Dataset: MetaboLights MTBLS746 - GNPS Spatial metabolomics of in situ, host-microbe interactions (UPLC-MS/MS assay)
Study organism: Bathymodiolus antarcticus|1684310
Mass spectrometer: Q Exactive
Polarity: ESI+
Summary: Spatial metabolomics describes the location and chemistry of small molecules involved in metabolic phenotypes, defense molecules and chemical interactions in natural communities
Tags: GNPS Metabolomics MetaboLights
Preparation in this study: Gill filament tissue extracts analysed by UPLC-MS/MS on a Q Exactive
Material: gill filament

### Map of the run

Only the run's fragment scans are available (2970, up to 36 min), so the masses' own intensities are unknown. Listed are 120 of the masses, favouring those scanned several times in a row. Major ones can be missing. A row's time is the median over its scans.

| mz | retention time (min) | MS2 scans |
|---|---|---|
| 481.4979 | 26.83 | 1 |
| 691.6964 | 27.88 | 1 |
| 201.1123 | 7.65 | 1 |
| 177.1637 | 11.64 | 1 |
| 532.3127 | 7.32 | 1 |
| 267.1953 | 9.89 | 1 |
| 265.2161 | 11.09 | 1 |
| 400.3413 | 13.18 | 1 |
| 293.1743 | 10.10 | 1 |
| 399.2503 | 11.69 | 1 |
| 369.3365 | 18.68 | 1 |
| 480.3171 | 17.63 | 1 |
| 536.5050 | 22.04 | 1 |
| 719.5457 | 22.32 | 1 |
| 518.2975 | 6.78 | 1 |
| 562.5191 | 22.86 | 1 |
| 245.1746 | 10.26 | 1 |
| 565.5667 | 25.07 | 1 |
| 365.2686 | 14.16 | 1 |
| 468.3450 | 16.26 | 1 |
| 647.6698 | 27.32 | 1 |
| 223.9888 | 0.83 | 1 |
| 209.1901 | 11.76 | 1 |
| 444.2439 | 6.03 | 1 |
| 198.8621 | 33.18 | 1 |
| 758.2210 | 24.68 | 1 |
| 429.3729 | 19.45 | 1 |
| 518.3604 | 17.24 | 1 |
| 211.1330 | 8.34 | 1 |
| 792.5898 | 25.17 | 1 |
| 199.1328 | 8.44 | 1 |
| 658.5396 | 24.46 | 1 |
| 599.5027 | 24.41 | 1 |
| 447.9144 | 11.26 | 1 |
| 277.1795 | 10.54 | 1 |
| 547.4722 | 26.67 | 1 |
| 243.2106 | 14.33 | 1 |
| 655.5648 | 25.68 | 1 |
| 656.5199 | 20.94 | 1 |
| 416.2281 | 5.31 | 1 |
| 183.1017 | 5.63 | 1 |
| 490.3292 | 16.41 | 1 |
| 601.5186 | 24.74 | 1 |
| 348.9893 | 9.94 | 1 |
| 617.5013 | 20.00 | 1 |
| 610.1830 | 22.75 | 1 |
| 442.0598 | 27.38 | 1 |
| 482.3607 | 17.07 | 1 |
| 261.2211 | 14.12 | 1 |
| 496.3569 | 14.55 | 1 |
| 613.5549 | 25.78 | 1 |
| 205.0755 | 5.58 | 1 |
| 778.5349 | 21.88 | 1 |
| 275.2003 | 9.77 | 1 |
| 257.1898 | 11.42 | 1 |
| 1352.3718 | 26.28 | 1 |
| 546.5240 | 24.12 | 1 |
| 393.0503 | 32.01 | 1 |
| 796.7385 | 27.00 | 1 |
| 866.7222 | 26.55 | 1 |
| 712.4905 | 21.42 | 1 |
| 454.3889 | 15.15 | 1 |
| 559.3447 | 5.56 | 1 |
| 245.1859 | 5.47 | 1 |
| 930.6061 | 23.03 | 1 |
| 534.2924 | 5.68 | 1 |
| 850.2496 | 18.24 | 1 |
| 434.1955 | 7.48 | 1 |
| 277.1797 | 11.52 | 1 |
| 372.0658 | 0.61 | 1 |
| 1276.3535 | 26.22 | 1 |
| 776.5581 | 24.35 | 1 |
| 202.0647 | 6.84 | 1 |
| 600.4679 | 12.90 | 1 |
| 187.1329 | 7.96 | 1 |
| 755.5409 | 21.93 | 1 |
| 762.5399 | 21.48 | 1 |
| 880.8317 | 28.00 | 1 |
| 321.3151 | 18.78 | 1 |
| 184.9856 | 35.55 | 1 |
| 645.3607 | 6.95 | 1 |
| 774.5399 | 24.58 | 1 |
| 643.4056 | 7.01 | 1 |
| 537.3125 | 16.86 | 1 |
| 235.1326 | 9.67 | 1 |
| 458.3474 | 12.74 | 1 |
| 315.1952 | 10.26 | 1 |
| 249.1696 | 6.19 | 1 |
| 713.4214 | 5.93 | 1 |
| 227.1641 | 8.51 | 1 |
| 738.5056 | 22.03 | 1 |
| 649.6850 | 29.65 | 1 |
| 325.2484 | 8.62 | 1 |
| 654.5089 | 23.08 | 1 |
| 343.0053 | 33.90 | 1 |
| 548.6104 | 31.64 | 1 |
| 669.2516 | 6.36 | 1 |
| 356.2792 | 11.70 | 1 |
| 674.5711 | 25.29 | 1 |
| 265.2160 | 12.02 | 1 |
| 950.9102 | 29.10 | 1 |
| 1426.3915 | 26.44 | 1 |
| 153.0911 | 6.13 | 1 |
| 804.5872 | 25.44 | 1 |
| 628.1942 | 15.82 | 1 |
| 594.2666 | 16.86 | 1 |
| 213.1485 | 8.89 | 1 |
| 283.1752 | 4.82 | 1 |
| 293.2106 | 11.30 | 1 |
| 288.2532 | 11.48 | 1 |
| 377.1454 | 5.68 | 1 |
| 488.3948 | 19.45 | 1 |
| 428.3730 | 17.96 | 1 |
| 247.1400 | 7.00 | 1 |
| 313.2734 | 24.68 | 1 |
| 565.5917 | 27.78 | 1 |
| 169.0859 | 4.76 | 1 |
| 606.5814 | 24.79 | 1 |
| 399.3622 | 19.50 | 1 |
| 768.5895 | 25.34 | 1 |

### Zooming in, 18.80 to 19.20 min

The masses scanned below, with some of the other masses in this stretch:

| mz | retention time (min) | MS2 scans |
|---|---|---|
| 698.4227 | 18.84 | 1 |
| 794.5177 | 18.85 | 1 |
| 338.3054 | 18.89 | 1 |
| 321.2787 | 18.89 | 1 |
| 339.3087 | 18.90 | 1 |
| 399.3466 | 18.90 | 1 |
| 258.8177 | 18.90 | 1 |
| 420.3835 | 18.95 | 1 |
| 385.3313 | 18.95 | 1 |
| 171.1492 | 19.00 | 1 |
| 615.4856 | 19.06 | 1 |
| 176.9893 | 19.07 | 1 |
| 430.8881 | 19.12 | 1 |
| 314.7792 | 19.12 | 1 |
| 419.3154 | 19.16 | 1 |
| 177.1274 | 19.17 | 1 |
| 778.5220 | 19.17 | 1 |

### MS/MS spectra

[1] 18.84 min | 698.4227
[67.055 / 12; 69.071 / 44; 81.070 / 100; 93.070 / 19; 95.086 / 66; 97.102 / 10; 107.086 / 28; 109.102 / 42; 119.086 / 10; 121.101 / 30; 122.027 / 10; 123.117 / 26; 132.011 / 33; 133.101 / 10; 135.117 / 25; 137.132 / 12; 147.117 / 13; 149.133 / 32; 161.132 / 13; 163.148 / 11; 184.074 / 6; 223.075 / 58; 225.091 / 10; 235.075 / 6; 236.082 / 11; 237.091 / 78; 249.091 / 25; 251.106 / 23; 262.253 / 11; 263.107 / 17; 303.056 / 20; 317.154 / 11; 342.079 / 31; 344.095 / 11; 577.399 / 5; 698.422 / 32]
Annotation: By mass alone: 163.148 C12H19+, 161.132 C12H17+, 149.133 C11H17+, 147.117 C11H15+, 135.117 C10H15+, 133.101 C10H13+, 123.117 C9H15+, 121.101 C9H13+, 119.086 C9H11+, 109.102 C8H13+, 107.086 C8H11+, 97.102 C7H13+, 95.086 C7H11+, 93.070 C7H9+, 81.070 C6H9+, 69.071 C5H9+, 67.055 C5H7+.

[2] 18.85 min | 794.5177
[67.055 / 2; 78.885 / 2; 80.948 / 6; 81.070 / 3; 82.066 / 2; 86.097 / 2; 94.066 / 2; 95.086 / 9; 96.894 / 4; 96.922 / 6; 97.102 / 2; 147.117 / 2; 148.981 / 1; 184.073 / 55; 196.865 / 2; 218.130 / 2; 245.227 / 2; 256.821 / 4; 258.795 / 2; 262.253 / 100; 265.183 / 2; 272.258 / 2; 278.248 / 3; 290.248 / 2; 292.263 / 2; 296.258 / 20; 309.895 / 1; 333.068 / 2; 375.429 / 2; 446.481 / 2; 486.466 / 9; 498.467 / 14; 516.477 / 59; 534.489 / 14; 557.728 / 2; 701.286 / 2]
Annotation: C40H77NO12P+; most likely C40H76NO12P as [M+H]+. No structure assigned.
Peak assignments: m/z 534.489 C34H64NO3+; m/z 498.467 C34H60NO+; m/z 262.253 C18H32N+; m/z 184.073 C5H15NO4P+; m/z 95.086 C7H11+

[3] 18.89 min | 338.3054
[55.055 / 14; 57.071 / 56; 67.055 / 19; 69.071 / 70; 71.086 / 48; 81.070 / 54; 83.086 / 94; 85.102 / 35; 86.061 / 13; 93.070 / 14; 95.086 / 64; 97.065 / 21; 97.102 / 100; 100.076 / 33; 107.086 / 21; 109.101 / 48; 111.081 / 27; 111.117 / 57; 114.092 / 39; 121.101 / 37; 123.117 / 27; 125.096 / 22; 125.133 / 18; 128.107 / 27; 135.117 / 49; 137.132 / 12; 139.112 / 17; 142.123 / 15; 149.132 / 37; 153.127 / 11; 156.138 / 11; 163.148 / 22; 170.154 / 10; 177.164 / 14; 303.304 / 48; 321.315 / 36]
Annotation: Tentative composition C21H40NO2+.
Peak assignments: m/z 177.164 C13H21+; m/z 170.154 C10H20NO+; m/z 163.148 C12H19+; m/z 156.138 C9H18NO+; m/z 153.127 C10H17O+; m/z 149.132 C11H17+; m/z 142.123 C8H16NO+; m/z 139.112 C9H15O+; m/z 137.132 C10H17+; m/z 135.117 C10H15+; m/z 128.107 C7H14NO+; m/z 125.133 C9H17+; m/z 125.096 C8H13O+; m/z 123.117 C9H15+; m/z 121.101 C9H13+; m/z 114.092 C6H12NO+; m/z 111.117 C8H15+; m/z 111.081 C7H11O+; m/z 109.101 C8H13+; m/z 107.086 C8H11+; m/z 100.076 C5H10NO+; m/z 97.102 C7H13+; m/z 97.065 C6H9O+; m/z 95.086 C7H11+; m/z 93.070 C7H9+; m/z 86.061 C4H8NO+; m/z 85.102 C6H13+; m/z 83.086 C6H11+; m/z 81.070 C6H9+; m/z 71.086 C5H11+; m/z 69.071 C5H9+; m/z 67.055 C5H7+; m/z 57.071 C4H9+; m/z 55.055 C4H7+

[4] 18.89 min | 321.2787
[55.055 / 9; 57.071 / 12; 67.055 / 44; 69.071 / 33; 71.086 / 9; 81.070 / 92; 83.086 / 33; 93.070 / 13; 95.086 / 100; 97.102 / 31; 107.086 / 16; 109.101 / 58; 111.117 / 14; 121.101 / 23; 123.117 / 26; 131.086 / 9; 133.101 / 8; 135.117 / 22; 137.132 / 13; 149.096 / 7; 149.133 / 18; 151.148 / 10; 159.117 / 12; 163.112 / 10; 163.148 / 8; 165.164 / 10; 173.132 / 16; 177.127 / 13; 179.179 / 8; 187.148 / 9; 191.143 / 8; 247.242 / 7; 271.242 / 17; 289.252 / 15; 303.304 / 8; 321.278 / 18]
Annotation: A weak lead: FA 20:2;O methyl ester, C21H38O3, [M+H-H2O]+.
Peak assignments: m/z 321.278 C21H37O2+ (precursor); m/z 247.242 C18H31+; m/z 191.143 C13H19O+; m/z 179.179 C13H23+; m/z 177.127 C12H17O+; m/z 173.132 C13H17+; m/z 165.164 C12H21+; m/z 163.148 C12H19+; m/z 163.112 C11H15O+; m/z 159.117 C12H15+; m/z 151.148 C11H19+; m/z 149.133 C11H17+; m/z 149.096 C10H13O+; m/z 137.132 C10H17+; m/z 135.117 C10H15+; m/z 133.101 C10H13+; m/z 131.086 C10H11+; m/z 123.117 C9H15+; m/z 121.101 C9H13+; m/z 111.117 C8H15+; m/z 109.101 C8H13+; m/z 107.086 C8H11+; m/z 97.102 C7H13+; m/z 95.086 C7H11+; m/z 93.070 C7H9+; m/z 83.086 C6H11+; m/z 81.070 C6H9+; m/z 71.086 C5H11+; m/z 69.071 C5H9+; m/z 67.055 C5H7+; m/z 57.071 C4H9+; m/z 55.055 C4H7+

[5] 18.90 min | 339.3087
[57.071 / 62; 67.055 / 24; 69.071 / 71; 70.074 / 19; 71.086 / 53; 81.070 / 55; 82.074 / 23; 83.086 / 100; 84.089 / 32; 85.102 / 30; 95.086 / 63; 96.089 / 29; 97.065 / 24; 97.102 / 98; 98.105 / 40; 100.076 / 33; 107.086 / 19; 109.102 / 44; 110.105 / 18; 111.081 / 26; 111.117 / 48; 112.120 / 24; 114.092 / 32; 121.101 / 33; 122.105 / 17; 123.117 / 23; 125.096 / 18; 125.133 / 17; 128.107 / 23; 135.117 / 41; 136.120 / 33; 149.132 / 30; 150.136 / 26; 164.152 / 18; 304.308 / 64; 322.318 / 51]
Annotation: Tentative composition C21H40NO2+. What was isolated is the M+1 isotope of that ion.

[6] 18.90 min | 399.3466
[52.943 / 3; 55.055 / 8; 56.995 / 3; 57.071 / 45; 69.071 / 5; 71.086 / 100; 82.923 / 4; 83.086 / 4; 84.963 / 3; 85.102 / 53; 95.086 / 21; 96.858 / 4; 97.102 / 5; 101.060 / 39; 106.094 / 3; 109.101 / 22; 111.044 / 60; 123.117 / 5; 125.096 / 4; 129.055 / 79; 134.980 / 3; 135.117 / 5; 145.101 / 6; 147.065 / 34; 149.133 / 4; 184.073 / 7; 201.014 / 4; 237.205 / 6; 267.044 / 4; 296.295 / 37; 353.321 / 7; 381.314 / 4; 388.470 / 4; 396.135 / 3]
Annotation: C24H47O4+; most likely C24H46O4 as [M+H]+. No structure assigned.
Peak assignments: m/z 149.133 C11H17+; m/z 147.065 C6H11O4+; m/z 145.101 C11H13+; m/z 135.117 C10H15+; m/z 129.055 C6H9O3+; m/z 125.096 C8H13O+; m/z 123.117 C9H15+; m/z 111.044 C6H7O2+; m/z 109.101 C8H13+; m/z 101.060 C5H9O2+; m/z 97.102 C7H13+; m/z 95.086 C7H11+; m/z 85.102 C6H13+; m/z 83.086 C6H11+; m/z 71.086 C5H11+; m/z 69.071 C5H9+; m/z 57.071 C4H9+; m/z 55.055 C4H7+
Structure candidates for C24H46O4 [M+H]+, most likely first: bis(7-methyloctyl) hexanedioate, CC(C)CCCCCCOC(=O)CCCCC(=O)OCCCCCCC(C)C (0.16); dinonyl hexanedioate, CCCCCCCCCOC(=O)CCCCC(=O)OCCCCCCCCC (0.03); other (0.81)

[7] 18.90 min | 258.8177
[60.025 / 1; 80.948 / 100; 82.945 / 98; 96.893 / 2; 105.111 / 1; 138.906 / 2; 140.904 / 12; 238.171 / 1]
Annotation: Likely inorganic or metal-containing ion.

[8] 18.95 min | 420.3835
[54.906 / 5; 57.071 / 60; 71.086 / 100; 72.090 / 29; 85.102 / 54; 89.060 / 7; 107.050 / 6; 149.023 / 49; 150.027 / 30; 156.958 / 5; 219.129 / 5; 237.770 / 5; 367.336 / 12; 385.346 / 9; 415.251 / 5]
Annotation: Composition C27H50NO2+; not identified further.
Peak assignments: m/z 367.336 C27H43+; m/z 107.050 C7H7O+; m/z 85.102 C6H13+; m/z 71.086 C5H11+; m/z 57.071 C4H9+
Structure candidates for C27H46O2 [M+NH4]+, most likely first: 21-phenyl heneicosanoic acid, O=C(O)CCCCCCCCCCCCCCCCCCCCc1ccccc1 (0.15); other (0.85)

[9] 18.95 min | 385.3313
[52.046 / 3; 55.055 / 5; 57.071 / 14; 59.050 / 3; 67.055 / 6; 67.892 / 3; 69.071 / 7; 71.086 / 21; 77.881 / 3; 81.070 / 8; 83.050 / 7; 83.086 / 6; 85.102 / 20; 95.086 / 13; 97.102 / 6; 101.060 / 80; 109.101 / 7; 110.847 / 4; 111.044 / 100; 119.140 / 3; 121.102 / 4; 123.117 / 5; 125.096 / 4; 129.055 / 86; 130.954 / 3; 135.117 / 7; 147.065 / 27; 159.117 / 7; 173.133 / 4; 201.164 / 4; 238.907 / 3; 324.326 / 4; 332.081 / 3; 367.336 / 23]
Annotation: [M+H]+ of C23H44O4; a weak lead is 6-heptadecoxy-6-oxohexanoic acid, CCCCCCCCCCCCCCCCCOC(=O)CCCCC(=O)O or something close to it. Class: Fatty Acyls.
Peak assignments: m/z 201.164 C15H21+; m/z 159.117 C12H15+; m/z 147.065 C6H11O4+; m/z 135.117 C10H15+; m/z 129.055 C6H9O3+; m/z 123.117 C9H15+; m/z 121.102 C9H13+; m/z 111.044 C6H7O2+; m/z 109.101 C8H13+; m/z 101.060 C5H9O2+; m/z 97.102 C7H13+; m/z 95.086 C7H11+; m/z 85.102 C6H13+; m/z 83.086 C6H11+; m/z 83.050 C5H7O+; m/z 81.070 C6H9+; m/z 71.086 C5H11+; m/z 69.071 C5H9+; m/z 67.055 C5H7+; m/z 57.071 C4H9+; m/z 55.055 C4H7+
Structure candidates for C23H44O4 [M+H]+, most likely first: 6-heptadecoxy-6-oxohexanoic acid, CCCCCCCCCCCCCCCCCOC(=O)CCCCC(=O)O (0.32); 6-heptadecan-9-yloxy-6-oxohexanoic acid, CCCCCCCCC(CCCCCCCC)OC(=O)CCCCC(=O)O (0.06); other (0.62)

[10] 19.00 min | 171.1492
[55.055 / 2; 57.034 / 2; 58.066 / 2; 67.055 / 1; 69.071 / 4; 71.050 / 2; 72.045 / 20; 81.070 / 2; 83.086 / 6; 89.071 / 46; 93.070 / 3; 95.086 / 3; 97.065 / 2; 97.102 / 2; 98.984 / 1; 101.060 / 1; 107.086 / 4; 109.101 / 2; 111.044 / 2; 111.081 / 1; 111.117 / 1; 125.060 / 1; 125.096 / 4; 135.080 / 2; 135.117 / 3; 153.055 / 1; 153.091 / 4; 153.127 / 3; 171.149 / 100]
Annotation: [M+H]+ of C9H18N2O; a weak lead is 3-Cyclohexyl-1,1-dimethylurea, CN(C)C(=O)NC1CCCCC1 or something close to it.
Peak assignments: m/z 171.149 C9H19N2O+ (precursor); m/z 125.096 C8H13O+; m/z 107.086 C8H11+; m/z 97.102 C7H13+; m/z 97.065 C6H9O+; m/z 95.086 C7H11+; m/z 93.070 C7H9+; m/z 89.071 C3H9N2O+; m/z 83.086 C6H11+; m/z 72.045 C3H6NO+; m/z 69.071 C5H9+; m/z 55.055 C4H7+
Structure candidates for C9H18N2O [M+H]+, most likely first: 3-Cyclohexyl-1,1-dimethylurea, CN(C)C(=O)NC1CCCCC1 (0.31); other (0.69)

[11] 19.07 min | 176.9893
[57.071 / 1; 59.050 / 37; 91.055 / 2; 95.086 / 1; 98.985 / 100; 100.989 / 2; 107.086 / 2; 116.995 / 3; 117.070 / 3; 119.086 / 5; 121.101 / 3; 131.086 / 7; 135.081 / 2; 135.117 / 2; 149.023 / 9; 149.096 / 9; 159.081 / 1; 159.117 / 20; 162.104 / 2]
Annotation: Unknown.

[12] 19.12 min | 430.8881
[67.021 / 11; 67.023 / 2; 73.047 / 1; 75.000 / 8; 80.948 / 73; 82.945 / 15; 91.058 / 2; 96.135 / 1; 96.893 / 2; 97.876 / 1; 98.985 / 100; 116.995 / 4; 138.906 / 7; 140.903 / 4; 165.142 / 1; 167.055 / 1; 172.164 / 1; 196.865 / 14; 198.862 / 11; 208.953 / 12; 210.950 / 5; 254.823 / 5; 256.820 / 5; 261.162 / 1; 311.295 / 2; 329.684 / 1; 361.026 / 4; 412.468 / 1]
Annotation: Likely inorganic or metal-containing ion.

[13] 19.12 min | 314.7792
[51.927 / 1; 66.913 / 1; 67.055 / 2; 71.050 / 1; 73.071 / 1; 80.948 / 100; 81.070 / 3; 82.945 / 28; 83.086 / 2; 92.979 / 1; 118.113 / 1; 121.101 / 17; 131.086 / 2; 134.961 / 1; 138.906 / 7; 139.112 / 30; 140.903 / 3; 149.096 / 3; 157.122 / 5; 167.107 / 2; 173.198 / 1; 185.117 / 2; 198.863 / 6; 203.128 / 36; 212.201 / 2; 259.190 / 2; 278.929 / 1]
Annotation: No confident match or formula.

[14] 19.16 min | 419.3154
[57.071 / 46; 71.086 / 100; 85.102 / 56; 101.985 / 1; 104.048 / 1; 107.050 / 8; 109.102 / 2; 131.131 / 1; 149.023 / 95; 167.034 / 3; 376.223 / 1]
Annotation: Formula C26H42O4 ([M+H]+), rings plus double bonds: 6. No structure assigned.
Peak assignments: m/z 149.023 C8H5O3+; m/z 107.050 C7H7O+; m/z 85.102 C6H13+; m/z 71.086 C5H11+; m/z 57.071 C4H9+

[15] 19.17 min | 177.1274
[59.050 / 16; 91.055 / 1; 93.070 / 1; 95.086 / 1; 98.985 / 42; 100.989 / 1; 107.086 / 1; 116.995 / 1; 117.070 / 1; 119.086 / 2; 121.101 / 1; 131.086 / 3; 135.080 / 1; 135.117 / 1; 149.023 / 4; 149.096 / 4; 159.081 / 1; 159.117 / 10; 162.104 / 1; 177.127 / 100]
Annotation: Composition C12H17O+; not identified further.

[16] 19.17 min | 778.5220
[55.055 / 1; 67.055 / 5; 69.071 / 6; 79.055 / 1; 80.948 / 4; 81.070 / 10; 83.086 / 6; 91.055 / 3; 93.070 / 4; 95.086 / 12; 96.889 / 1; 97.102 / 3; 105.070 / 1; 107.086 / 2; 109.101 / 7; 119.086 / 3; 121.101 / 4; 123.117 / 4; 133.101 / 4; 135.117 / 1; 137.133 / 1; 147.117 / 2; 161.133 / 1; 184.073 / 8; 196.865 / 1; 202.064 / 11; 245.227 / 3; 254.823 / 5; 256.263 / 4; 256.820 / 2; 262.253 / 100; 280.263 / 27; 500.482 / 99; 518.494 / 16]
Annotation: By mass alone: 109.101 C8H13+, 95.086 C7H11+, 83.086 C6H11+, 81.070 C6H9+, 69.071 C5H9+.

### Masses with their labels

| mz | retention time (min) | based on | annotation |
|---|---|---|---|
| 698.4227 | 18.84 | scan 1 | unknown |
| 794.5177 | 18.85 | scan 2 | probably C40H76NO12P [M+H]+ |
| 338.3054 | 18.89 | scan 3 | tentatively C21H40NO2+ |
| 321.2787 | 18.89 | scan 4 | tentatively FA 20:2;O methyl ester, C21H38O3 [M+H-H2O]+ |
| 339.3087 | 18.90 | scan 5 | perhaps an isotope peak of C21H40NO2+ |
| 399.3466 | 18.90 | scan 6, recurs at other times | probably C24H46O4 [M+H]+ (perhaps background, or a peak's tail) |
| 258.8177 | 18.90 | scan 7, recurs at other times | probably an inorganic or metal-containing ion (perhaps background, or a peak's tail) |
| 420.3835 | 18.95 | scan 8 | C27H50NO2+ |
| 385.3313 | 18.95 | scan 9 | tentatively 6-heptadecoxy-6-oxohexanoic acid or an isomer, C23H44O4 [M+H]+ |
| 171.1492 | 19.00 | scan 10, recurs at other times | tentatively 3-Cyclohexyl-1,1-dimethylurea or an isomer, C9H18N2O [M+H]+ (perhaps background, or a peak's tail) |
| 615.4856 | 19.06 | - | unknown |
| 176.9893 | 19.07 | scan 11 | unknown |
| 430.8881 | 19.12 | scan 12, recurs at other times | probably an inorganic or metal-containing ion (perhaps background, or a peak's tail) |
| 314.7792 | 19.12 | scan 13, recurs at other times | unknown (perhaps background, or a peak's tail) |
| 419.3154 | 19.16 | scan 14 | probably C26H42O4 [M+H]+ |
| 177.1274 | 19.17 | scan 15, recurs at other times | probably C12H17O+ (perhaps background, or a peak's tail) |
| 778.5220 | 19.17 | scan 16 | unknown |